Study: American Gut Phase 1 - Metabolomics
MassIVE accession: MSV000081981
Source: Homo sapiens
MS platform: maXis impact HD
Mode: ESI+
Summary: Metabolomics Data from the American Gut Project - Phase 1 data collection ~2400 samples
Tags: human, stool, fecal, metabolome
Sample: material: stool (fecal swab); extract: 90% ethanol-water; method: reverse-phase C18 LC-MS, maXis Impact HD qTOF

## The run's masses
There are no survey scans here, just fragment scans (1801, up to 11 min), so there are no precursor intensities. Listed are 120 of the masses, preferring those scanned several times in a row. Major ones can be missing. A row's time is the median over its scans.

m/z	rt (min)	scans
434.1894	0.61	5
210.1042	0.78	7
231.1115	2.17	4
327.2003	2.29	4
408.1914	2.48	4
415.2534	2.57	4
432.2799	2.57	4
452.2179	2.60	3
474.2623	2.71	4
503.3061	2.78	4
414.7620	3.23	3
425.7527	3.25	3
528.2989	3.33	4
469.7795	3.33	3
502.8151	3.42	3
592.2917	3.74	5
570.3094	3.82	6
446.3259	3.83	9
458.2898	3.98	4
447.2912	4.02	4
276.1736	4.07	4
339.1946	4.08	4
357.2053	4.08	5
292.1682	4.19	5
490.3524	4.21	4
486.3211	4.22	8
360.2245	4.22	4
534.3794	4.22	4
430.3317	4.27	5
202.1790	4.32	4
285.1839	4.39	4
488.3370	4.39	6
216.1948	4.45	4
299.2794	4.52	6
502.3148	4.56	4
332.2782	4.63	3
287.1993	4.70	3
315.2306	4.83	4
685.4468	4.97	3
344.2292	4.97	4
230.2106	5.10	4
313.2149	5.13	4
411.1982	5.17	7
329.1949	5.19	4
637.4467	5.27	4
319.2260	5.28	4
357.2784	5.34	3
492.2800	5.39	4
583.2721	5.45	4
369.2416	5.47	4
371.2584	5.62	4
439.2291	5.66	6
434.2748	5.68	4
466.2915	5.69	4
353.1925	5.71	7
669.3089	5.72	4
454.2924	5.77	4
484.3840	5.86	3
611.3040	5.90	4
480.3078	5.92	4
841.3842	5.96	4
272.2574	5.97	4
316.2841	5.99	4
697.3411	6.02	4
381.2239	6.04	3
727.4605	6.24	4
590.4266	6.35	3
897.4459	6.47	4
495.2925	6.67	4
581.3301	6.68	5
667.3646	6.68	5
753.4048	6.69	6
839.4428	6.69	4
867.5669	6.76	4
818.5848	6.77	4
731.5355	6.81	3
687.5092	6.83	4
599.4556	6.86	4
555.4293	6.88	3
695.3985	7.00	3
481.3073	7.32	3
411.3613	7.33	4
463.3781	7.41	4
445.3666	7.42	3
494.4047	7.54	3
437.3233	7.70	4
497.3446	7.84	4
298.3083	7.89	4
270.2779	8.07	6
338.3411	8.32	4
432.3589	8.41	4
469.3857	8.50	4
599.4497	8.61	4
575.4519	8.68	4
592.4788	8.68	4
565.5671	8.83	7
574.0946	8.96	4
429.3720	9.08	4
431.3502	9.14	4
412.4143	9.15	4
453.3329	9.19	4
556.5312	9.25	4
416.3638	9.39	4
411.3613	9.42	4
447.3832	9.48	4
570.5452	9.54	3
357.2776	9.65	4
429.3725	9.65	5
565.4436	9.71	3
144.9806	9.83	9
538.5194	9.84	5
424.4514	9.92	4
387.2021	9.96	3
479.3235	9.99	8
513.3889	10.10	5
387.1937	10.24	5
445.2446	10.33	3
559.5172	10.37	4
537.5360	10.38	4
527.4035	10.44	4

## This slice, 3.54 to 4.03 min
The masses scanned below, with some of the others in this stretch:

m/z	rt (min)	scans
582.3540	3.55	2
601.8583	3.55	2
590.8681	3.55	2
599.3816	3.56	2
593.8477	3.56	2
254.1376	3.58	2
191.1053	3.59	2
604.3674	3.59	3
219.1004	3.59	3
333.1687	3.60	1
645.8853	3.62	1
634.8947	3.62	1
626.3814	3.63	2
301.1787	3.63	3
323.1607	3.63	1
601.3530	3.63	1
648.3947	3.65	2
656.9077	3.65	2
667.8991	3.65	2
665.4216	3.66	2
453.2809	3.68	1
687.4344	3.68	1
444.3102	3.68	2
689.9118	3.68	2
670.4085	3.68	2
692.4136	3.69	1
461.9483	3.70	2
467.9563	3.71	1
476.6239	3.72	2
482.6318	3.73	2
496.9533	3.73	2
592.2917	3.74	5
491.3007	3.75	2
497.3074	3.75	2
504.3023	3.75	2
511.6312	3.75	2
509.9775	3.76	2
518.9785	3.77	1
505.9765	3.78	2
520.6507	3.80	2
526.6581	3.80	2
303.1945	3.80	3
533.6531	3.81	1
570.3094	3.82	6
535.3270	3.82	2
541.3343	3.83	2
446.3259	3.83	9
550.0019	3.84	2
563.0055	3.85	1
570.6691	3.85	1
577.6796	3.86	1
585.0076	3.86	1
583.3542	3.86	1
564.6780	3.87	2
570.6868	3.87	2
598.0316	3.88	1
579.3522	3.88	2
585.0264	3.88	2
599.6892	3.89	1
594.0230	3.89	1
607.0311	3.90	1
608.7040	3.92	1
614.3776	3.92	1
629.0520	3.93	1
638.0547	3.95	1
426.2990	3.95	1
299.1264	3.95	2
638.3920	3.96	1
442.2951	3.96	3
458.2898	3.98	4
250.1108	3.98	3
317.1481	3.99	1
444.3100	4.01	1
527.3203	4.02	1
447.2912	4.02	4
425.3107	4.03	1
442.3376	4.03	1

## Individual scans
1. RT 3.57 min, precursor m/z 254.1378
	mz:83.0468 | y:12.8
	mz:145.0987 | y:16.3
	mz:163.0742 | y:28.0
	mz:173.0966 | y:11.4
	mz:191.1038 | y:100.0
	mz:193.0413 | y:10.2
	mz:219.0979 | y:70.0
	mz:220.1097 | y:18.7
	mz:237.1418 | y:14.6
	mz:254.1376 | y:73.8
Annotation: Ion formula C13H20NO4+; adduct and structure open. A better scan would help confirm this.

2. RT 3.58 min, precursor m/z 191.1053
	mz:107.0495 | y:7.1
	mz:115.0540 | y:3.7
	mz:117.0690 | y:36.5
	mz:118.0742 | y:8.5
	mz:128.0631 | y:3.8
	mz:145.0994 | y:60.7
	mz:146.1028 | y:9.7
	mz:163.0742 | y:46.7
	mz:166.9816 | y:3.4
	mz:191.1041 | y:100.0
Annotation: Ion formula C12H15O2+; adduct and structure open. Possibly formed in the source. Confidence 1.00.
Peak assignments: 107.0495 = C7H7O+ (loss of C5H8O); 115.0540 = C9H7+ (loss of C3H8O2); 117.0690 = C9H9+ (loss of C3H6O2); 145.0994 = C11H13+ (loss of CH2O2); 163.0742 = C10H11O2+ (loss of C2H4); 191.1041 = C12H15O2+ (precursor)

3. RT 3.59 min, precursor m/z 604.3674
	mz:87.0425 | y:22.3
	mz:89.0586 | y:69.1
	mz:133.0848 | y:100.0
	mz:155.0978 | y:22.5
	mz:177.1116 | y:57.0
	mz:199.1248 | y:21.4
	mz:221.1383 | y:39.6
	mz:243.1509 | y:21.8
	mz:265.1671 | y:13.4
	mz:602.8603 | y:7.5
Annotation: Tentative composition C30H54NO11+. A better scan would help confirm this. Confidence 0.85.
Peak assignments: 87.0425 = C4H7O2+; 89.0586 = C4H9O2+; 133.0848 = C6H13O3+; 177.1116 = C8H17O4+; 221.1383 = C10H21O5+

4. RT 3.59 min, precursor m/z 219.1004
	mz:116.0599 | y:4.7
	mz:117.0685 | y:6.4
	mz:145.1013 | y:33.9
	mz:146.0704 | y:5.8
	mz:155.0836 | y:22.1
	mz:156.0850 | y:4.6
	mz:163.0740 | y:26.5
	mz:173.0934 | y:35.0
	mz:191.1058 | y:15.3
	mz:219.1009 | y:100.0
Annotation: Ion formula C13H15O3+; adduct and structure open. Confidence 1.00. Class: Phenylpropanoic acids.
Peak assignments: 117.0685 = C9H9+; 145.1013 = C11H13+ (loss of C2H2O3); 155.0836 = C12H11+ (loss of CH2O2 + H2O); 163.0740 = C10H11O2+ (loss of C3H4O); 173.0934 = C12H13O+ (loss of CH2O2); 191.1058 = C12H15O2+ (loss of CO); 219.1009 = C13H15O3+ (precursor)

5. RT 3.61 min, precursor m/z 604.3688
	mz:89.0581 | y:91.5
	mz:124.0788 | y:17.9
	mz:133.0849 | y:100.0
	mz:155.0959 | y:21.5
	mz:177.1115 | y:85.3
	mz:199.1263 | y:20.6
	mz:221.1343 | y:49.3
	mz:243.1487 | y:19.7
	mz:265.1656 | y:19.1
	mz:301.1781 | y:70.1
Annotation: Tentative composition C30H54NO11+. A better scan would help confirm this. Confidence 0.82.
Peak assignments: 89.0581 = C4H9O2+; 133.0849 = C6H13O3+; 177.1115 = C8H17O4+; 301.1781 = C19H25O3+

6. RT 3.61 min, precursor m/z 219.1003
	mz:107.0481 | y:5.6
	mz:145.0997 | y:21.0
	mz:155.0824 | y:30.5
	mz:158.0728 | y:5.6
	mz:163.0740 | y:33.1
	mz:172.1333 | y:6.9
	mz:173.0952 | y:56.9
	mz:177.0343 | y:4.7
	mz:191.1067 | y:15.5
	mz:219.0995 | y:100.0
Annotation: C13H15O3+; most likely C13H14O3 as [M+H]+. No structure assigned. A better scan would help confirm this. Confidence 0.92.
Peak assignments: 107.0481 = C7H7O+; 145.0997 = C11H13+ (loss of C2H2O3); 163.0740 = C10H11O2+ (loss of C3H4O); 173.0952 = C12H13O+ (loss of CH2O2); 219.0995 = C13H15O3+ (precursor)
Possible structures for C13H14O3 [M+H]+ (probability): 2-(2-methyl-3-oxo-1,2-dihydroinden-5-yl)propanoic acid, CC1Cc2ccc(C(C)C(=O)O)cc2C1=O 0.11; something else 0.89

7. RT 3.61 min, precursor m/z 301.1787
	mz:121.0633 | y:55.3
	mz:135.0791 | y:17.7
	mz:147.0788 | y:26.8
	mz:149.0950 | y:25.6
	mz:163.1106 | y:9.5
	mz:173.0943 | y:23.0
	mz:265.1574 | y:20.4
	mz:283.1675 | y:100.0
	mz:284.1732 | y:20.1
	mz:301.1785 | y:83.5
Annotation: Ion formula C19H25O3+; adduct and structure open. Confidence 1.00. Class: Steroids and steroid derivatives.
Peak assignments: 121.0633 = C8H9O+; 135.0791 = C9H11O+; 147.0788 = C10H11O+; 149.0950 = C10H13O+; 163.1106 = C11H15O+; 173.0943 = C12H13O+; 265.1574 = C19H21O+ (loss of 2 H2O); 283.1675 = C19H23O2+ (loss of H2O); 301.1785 = C19H25O3+ (precursor)

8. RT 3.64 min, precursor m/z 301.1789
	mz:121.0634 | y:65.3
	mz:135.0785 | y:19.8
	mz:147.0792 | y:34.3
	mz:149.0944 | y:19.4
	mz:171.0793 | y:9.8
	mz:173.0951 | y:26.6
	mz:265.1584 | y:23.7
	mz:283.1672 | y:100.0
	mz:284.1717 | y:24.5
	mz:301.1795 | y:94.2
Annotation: Ion formula C19H25O3+; adduct and structure open. Confidence 1.00. Class: Steroids and steroid derivatives.
Peak assignments: 121.0634 = C8H9O+; 135.0785 = C9H11O+; 147.0792 = C10H11O+; 149.0944 = C10H13O+; 171.0793 = C12H11O+; 173.0951 = C12H13O+; 265.1584 = C19H21O+ (loss of 2 H2O); 283.1672 = C19H23O2+ (loss of H2O); 301.1795 = C19H25O3+ (precursor)

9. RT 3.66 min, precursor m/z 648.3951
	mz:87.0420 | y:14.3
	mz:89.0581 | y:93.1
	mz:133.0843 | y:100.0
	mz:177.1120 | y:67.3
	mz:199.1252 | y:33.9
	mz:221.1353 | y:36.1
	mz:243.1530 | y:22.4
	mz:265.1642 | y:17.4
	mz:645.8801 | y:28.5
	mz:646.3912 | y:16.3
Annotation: Tentative composition C32H58NO12+. A better scan would help confirm this. Confidence 0.80.
Peak assignments: 89.0581 = C4H9O2+; 133.0843 = C6H13O3+; 177.1120 = C8H17O4+; 221.1353 = C10H21O5+; 265.1642 = C12H25O6+

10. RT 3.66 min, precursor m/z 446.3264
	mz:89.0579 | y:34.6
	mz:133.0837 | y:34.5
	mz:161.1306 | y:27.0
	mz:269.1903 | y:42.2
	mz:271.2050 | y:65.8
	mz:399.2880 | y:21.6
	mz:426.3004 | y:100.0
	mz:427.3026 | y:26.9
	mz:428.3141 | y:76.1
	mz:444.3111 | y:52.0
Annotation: Tentative composition C27H44NO4+. Confidence 0.63.
Peak assignments: 161.1306 = C12H17+; 271.2050 = C19H27O+; 399.2880 = C26H39O3+ (loss of CH5NO); 428.3141 = C27H42NO3+ (loss of H2O)

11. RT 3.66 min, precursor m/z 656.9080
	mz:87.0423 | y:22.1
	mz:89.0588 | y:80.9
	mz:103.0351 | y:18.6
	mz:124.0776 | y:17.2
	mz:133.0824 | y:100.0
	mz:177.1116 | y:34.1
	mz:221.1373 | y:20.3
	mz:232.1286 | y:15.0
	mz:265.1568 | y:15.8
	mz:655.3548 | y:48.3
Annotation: By mass alone: 89.0588 C4H9O2+, 87.0423 C4H7O2+. Often a marker: 89.0588 (polyethylene glycol unit); isomers are possible. No formula scored well. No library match.

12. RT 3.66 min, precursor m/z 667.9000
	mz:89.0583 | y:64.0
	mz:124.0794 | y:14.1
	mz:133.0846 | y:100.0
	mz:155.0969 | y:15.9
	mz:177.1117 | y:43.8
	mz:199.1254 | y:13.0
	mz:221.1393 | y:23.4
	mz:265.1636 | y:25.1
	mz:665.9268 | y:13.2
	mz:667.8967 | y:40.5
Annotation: By mass alone: 89.0583 C4H9O2+. Often a marker: 89.0583 (polyethylene glycol unit); isomers are possible. No formula scored well. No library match.

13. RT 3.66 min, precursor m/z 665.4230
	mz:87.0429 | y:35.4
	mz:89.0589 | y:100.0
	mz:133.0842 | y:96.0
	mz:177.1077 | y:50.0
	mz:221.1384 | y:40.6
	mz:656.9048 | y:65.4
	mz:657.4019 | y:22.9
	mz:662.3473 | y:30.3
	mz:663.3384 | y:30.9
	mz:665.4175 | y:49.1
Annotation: Tentative composition C32H66KO11+. A better scan would help confirm this.

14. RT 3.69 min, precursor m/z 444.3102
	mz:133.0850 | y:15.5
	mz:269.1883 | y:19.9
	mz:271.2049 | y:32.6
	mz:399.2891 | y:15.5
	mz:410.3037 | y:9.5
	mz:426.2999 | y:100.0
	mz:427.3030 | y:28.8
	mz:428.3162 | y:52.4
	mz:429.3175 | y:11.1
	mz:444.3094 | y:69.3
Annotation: Tentative composition C27H42NO4+. Confidence 0.67.
Peak assignments: 269.1883 = C19H25O+; 271.2049 = C19H27O+; 399.2891 = C26H39O3+ (loss of CH3NO); 426.2999 = C27H40NO3+ (loss of H2O); 444.3094 = C27H42NO4+ (precursor)

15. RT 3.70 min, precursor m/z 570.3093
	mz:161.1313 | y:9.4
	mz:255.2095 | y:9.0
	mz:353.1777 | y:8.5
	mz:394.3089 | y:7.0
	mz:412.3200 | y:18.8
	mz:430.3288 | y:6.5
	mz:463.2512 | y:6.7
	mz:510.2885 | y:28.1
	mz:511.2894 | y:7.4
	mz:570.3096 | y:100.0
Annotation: C29H48NO8S+; most likely C29H47NO8S as [M+H]+. No structure assigned. Confidence 0.93. Class: Steroids and steroid derivatives.
Peak assignments: 161.1313 = C12H17+; 255.2095 = C19H27+; 353.1777 = C19H29O4S+; 463.2512 = C26H39O5S+; 510.2885 = C27H44NO6S+ (loss of C2H4O2); 570.3096 = C29H48NO8S+ (precursor)

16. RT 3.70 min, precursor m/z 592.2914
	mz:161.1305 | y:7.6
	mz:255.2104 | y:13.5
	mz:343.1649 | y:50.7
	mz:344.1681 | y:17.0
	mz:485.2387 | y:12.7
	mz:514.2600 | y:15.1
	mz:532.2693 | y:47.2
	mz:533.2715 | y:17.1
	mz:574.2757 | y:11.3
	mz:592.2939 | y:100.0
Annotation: Precursor loses H2O to 574.2757, C2H4O2 to 532.2693. No formula scored well. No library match.

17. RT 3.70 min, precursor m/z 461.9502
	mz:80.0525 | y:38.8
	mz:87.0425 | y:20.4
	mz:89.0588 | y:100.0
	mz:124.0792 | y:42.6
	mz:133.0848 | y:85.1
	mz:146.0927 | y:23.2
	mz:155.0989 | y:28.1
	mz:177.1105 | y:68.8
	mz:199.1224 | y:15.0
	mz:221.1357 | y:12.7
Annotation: By mass alone: 89.0588 C4H9O2+, 87.0425 C4H7O2+. Often a marker: 89.0588 (polyethylene glycol unit); isomers are possible. Tentative formulas, best first: C13H18BrKN3O4S2+ 0.35. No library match.

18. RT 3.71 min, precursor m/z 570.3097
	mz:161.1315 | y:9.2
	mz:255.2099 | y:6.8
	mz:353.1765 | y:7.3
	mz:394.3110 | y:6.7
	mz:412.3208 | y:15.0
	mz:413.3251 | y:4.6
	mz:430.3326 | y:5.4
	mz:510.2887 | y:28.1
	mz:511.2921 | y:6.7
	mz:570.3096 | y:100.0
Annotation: C29H48NO8S+; most likely C29H47NO8S as [M+H]+. No structure assigned.

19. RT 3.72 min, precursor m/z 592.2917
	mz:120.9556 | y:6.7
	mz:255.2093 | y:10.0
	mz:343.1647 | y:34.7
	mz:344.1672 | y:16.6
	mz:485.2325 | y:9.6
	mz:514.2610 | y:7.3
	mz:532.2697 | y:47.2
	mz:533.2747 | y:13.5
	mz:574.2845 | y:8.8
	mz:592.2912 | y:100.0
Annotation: C29H47NNaO8S+; most likely C29H47NO8S as [M+Na]+. No structure assigned. Confidence 0.84. Class: Steroids and steroid derivatives. This ion alone may not settle the call.
Peak assignments: 255.2093 = C19H27+; 514.2610 = C29H40NO5S+; 592.2912 = C29H47NNaO8S+ (precursor)

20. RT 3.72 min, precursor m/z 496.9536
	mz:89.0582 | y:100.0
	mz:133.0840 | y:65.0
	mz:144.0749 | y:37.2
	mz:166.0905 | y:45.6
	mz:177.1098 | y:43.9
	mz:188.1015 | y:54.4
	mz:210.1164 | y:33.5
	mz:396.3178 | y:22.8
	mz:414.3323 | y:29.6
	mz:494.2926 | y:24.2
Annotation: By mass alone: 144.0749 C5H10N3O2+, 89.0582 C4H9O2+. Often a marker: 89.0582 (polyethylene glycol unit); isomers are possible. No formula scored well. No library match.

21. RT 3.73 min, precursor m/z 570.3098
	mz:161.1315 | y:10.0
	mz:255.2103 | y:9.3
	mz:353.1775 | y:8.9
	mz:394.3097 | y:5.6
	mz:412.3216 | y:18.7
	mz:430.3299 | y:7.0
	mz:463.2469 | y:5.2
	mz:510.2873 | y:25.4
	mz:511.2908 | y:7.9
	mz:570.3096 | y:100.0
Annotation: C29H48NO8S+; most likely C29H47NO8S as [M+H]+. No structure assigned. Confidence 0.90. Class: Steroids and steroid derivatives.
Peak assignments: 161.1315 = C12H17+; 353.1775 = C19H29O4S+; 463.2469 = C26H39O5S+; 510.2873 = C27H44NO6S+ (loss of C2H4O2); 570.3096 = C29H48NO8S+ (precursor)

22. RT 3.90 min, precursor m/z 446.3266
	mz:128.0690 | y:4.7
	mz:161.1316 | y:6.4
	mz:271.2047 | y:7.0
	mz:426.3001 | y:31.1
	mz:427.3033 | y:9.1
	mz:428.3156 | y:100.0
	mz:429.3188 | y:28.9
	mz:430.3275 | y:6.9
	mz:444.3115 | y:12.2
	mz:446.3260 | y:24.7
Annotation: Ion formula C27H44NO4+; adduct and structure open. Confidence 1.00. Class: Steroids and steroid derivatives.
Peak assignments: 128.0690 = C6H10NO2+; 161.1316 = C12H17+; 271.2047 = C19H27O+; 428.3156 = C27H42NO3+ (loss of H2O); 446.3260 = C27H44NO4+ (precursor)

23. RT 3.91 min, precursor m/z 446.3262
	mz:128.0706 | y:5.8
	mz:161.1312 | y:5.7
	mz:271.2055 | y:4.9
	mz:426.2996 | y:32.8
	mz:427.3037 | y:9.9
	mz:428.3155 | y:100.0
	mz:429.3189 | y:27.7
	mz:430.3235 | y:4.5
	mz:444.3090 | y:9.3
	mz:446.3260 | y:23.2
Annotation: Ion formula C27H44NO4+; adduct and structure open. Confidence 1.00. Class: Steroids and steroid derivatives.
Peak assignments: 128.0706 = C6H10NO2+; 161.1312 = C12H17+; 271.2055 = C19H27O+; 428.3155 = C27H42NO3+ (loss of H2O); 446.3260 = C27H44NO4+ (precursor)

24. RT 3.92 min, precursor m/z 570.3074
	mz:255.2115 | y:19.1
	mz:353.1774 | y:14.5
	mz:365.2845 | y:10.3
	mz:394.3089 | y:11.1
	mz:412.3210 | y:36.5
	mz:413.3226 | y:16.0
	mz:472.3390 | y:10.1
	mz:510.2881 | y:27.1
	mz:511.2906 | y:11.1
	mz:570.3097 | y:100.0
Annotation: C29H48NO8S+; most likely C29H47NO8S as [M+H]+. No structure assigned. Confidence 0.93. Class: Steroids and steroid derivatives.
Peak assignments: 255.2115 = C16H31S+; 353.1774 = C19H29O4S+; 472.3390 = C29H46NO4+ (loss of H2O4S); 510.2881 = C27H44NO6S+ (loss of C2H4O2); 570.3097 = C29H48NO8S+ (precursor)

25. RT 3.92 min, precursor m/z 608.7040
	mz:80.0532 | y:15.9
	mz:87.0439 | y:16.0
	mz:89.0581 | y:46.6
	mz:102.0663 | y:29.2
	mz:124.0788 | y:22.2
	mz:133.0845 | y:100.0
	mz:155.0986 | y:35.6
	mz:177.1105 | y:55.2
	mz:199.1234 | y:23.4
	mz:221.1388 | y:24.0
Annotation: By mass alone: 89.0581 C4H9O2+, 87.0439 C4H7O2+. Often a marker: 89.0581 (polyethylene glycol unit); isomers are possible. No formula scored well. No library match.

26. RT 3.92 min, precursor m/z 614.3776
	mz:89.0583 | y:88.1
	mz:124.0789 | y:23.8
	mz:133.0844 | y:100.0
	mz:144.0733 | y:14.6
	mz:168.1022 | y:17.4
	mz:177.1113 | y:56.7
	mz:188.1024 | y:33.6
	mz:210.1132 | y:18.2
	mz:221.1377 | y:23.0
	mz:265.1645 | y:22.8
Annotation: By mass alone: 89.0583 C4H9O2+. Often a marker: 89.0583 (polyethylene glycol unit); isomers are possible. No formula scored well. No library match.

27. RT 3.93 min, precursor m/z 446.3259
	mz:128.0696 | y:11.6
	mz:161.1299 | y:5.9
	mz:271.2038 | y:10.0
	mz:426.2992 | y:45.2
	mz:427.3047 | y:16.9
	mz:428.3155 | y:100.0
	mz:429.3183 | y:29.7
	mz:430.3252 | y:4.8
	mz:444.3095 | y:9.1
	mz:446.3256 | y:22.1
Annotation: Ion formula C27H44NO4+; adduct and structure open. Confidence 1.00. Class: Steroids and steroid derivatives.
Peak assignments: 128.0696 = C6H10NO2+; 161.1299 = C12H17+; 271.2038 = C19H27O+; 428.3155 = C27H42NO3+ (loss of H2O); 446.3256 = C27H44NO4+ (precursor)

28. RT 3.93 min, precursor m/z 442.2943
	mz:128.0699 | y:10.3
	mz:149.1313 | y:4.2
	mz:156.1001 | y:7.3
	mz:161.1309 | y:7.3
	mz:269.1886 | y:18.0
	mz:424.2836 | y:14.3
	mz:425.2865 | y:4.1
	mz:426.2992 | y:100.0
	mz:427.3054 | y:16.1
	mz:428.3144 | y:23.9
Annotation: Tentative composition C27H40NO4+. A better scan would help confirm this.

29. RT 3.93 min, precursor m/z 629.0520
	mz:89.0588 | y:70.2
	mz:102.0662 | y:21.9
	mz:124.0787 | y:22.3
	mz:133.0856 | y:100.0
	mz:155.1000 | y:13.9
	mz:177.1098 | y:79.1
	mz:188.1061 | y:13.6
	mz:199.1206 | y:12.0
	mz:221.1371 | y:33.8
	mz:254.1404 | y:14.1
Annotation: By mass alone: 89.0588 C4H9O2+. Often a marker: 89.0588 (polyethylene glycol unit); isomers are possible. No formula scored well. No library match.

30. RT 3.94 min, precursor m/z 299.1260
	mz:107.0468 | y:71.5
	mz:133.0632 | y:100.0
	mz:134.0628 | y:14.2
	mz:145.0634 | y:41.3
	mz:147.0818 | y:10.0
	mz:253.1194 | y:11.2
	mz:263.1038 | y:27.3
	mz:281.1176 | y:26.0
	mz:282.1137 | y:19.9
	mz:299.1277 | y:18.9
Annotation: [M+H]+ of C18H18O4; best candidate, uncertain: Enterolactone, O=C1OCC(Cc2cccc(O)c2)C1Cc1cccc(O)c1. A better scan would help confirm this. Confidence 0.53.
Peak assignments: 133.0632 = C9H9O+; 145.0634 = C10H9O+; 253.1194 = C17H17O2+ (loss of CH2O2); 263.1038 = C18H15O2+ (loss of 2 H2O); 299.1277 = C18H19O4+ (precursor)
Possible structures for C18H18O4 [M+H]+ (probability): Enterolactone, O=C1OCC(Cc2cccc(O)c2)C1Cc1cccc(O)c1 0.53; 3,4-bis[(4-hydroxyphenyl)methyl]oxolan-2-one, O=C1OCC(Cc2ccc(O)cc2)C1Cc1ccc(O)cc1 0.06; something else 0.41

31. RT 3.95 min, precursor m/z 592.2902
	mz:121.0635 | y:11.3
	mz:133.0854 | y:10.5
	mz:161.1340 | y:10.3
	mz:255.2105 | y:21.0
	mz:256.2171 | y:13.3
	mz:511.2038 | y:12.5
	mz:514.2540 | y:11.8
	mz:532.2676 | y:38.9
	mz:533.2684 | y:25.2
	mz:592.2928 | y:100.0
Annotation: Precursor loses C2H4O2 to 532.2676. No formula scored well. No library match.

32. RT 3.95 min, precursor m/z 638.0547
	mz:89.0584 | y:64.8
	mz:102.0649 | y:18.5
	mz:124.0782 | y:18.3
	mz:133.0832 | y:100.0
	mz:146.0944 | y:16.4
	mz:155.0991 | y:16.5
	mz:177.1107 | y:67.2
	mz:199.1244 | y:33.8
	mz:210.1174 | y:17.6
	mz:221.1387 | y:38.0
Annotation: By mass alone: 89.0584 C4H9O2+. Often a marker: 89.0584 (polyethylene glycol unit); isomers are possible. No formula scored well. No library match.

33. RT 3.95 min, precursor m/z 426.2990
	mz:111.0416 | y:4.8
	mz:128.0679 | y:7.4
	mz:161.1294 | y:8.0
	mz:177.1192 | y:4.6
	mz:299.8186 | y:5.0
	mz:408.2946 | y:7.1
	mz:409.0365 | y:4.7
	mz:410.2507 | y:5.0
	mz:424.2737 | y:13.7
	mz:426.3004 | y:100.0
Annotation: Tentative composition C27H40NO3+.

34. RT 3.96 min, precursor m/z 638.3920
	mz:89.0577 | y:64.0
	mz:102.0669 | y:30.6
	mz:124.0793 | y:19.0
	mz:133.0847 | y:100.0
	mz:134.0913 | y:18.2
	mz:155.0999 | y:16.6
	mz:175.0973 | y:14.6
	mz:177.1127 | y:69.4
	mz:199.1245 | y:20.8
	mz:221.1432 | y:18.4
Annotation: Tentative composition C27H60NO15+. A better scan would help confirm this. Confidence 0.69.
Peak assignments: 89.0577 = C4H9O2+; 133.0847 = C6H13O3+

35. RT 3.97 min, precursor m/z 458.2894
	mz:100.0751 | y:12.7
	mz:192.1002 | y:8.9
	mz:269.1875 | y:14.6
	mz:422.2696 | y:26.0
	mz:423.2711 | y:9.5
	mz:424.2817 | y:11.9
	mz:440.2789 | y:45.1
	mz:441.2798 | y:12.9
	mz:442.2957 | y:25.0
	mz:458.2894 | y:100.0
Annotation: Ion formula C27H40NO5+; adduct and structure open. Confidence 0.90.
Peak assignments: 100.0751 = C5H10NO+; 192.1002 = C11H14NO2+; 269.1875 = C19H25O+; 440.2789 = C27H38NO4+ (loss of H2O); 458.2894 = C27H40NO5+ (precursor)

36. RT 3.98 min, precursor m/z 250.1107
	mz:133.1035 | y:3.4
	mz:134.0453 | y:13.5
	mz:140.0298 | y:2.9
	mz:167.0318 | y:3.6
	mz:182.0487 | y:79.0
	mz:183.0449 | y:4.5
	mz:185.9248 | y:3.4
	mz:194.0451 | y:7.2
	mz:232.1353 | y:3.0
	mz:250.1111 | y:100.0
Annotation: Precursor loses C5H8 to 182.0487. No formula scored well. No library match.

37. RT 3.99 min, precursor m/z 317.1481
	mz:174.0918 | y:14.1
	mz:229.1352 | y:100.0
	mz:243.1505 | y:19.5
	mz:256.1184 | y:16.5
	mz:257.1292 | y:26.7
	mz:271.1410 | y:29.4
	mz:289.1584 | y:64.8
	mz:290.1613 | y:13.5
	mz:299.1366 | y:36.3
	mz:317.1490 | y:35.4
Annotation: C17H21N2O4+; most likely C17H20N2O4 as [M+H]+. No structure assigned.

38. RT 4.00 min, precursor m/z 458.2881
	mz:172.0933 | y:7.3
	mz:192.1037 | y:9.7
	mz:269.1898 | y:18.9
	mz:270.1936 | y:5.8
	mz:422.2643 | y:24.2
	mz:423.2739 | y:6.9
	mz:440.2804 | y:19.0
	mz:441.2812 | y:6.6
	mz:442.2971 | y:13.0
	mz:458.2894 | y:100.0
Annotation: Tentative composition C27H40NO5+. Confidence 0.84.
Peak assignments: 269.1898 = C19H25O+; 422.2643 = C27H36NO3+ (loss of 2 H2O); 458.2894 = C27H40NO5+ (precursor)

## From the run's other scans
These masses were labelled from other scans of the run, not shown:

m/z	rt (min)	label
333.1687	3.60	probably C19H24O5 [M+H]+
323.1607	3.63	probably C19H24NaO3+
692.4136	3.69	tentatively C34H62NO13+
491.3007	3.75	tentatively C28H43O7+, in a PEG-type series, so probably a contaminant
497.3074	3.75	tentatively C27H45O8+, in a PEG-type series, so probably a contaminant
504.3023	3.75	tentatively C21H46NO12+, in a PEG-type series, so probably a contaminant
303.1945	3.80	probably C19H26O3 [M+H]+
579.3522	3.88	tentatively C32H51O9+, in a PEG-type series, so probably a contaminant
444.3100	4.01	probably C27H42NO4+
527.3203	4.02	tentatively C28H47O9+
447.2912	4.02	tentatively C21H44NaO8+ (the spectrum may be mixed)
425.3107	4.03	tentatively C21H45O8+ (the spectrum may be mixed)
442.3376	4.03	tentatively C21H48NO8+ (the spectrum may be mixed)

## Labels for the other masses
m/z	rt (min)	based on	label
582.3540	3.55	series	probably an ethoxylated polymer, in a series 44.026 Da apart in neutral mass
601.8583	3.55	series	probably an ethoxylated polymer, in a series 44.026 Da apart in neutral mass
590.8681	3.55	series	probably an ethoxylated polymer, in a series 44.026 Da apart in neutral mass
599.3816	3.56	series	probably an ethoxylated polymer, in a series 44.026 Da apart in neutral mass
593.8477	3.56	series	probably an ethoxylated polymer, in a series 44.026 Da apart in neutral mass
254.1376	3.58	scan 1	probably C13H20NO4+
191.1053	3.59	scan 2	C12H15O2+
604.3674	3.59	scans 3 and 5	tentatively C30H54NO11+, in a PEG-type series, so probably a contaminant
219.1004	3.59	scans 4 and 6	probably C13H14O3 [M+H]+
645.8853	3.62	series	probably an ethoxylated polymer, in a series 44.026 Da apart in neutral mass
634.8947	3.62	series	probably an ethoxylated polymer, in a series 44.026 Da apart in neutral mass
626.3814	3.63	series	probably an ethoxylated polymer, in a series 44.026 Da apart in neutral mass
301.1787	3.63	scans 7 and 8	C19H25O3+
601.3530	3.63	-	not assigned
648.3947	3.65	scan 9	tentatively C32H58NO12+, in a PEG-type series, so probably a contaminant
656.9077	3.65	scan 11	not assigned
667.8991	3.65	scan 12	not assigned
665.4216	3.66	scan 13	tentatively C32H66KO11+
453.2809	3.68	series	probably an ethoxylated polymer, in a series 44.026 Da apart in neutral mass
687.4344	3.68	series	probably an ethoxylated polymer, in a series 44.026 Da apart in neutral mass
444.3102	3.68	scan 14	tentatively C27H42NO4+
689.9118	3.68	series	probably an ethoxylated polymer, in a series 44.026 Da apart in neutral mass
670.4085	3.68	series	probably an ethoxylated polymer, in a series 44.026 Da apart in neutral mass
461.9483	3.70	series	probably an ethoxylated polymer, in a series 44.026 Da apart in neutral mass
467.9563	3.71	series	probably an ethoxylated polymer, in a series 44.026 Da apart in neutral mass
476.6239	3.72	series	probably an ethoxylated polymer, in a series 44.026 Da apart in neutral mass
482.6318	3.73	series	probably an ethoxylated polymer, in a series 44.026 Da apart in neutral mass
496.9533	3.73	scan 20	not assigned
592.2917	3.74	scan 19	probably C29H47NO8S [M+Na]+
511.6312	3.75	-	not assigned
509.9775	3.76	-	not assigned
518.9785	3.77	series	probably an ethoxylated polymer, in a series 44.026 Da apart in neutral mass
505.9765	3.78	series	probably an ethoxylated polymer, in a series 44.026 Da apart in neutral mass
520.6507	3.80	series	probably an ethoxylated polymer, in a series 44.026 Da apart in neutral mass
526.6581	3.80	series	probably an ethoxylated polymer, in a series 44.026 Da apart in neutral mass
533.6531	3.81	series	probably an ethoxylated polymer, in a series 44.026 Da apart in neutral mass
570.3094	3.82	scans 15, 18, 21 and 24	probably C29H47NO8S [M+H]+
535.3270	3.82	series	probably an ethoxylated polymer, in a series 44.026 Da apart in neutral mass
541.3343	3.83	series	probably an ethoxylated polymer, in a series 44.026 Da apart in neutral mass
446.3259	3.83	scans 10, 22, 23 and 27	tentatively C27H44NO4+
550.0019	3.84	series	probably an ethoxylated polymer, in a series 44.026 Da apart in neutral mass
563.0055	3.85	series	probably an ethoxylated polymer, in a series 44.026 Da apart in neutral mass
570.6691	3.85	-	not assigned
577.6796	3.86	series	probably an ethoxylated polymer, in a series 44.026 Da apart in neutral mass
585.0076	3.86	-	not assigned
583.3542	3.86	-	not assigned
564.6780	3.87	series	probably an ethoxylated polymer, in a series 44.026 Da apart in neutral mass
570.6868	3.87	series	probably an ethoxylated polymer, in a series 44.026 Da apart in neutral mass
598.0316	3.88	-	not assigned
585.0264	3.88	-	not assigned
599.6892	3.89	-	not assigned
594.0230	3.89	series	probably an ethoxylated polymer, in a series 44.026 Da apart in neutral mass
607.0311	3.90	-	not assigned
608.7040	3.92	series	probably an ethoxylated polymer, in a series 44.026 Da apart in neutral mass
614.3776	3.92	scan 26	not assigned
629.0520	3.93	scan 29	not assigned
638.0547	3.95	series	probably an ethoxylated polymer, in a series 44.026 Da apart in neutral mass
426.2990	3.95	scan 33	tentatively C27H40NO3+
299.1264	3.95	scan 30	tentatively Enterolactone, C18H18O4 [M+H]+
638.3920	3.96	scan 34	tentatively C27H60NO15+
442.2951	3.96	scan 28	tentatively C27H40NO4+
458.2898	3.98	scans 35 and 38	C27H40NO5+
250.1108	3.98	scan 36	not assigned
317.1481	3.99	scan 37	probably C17H20N2O4 [M+H]+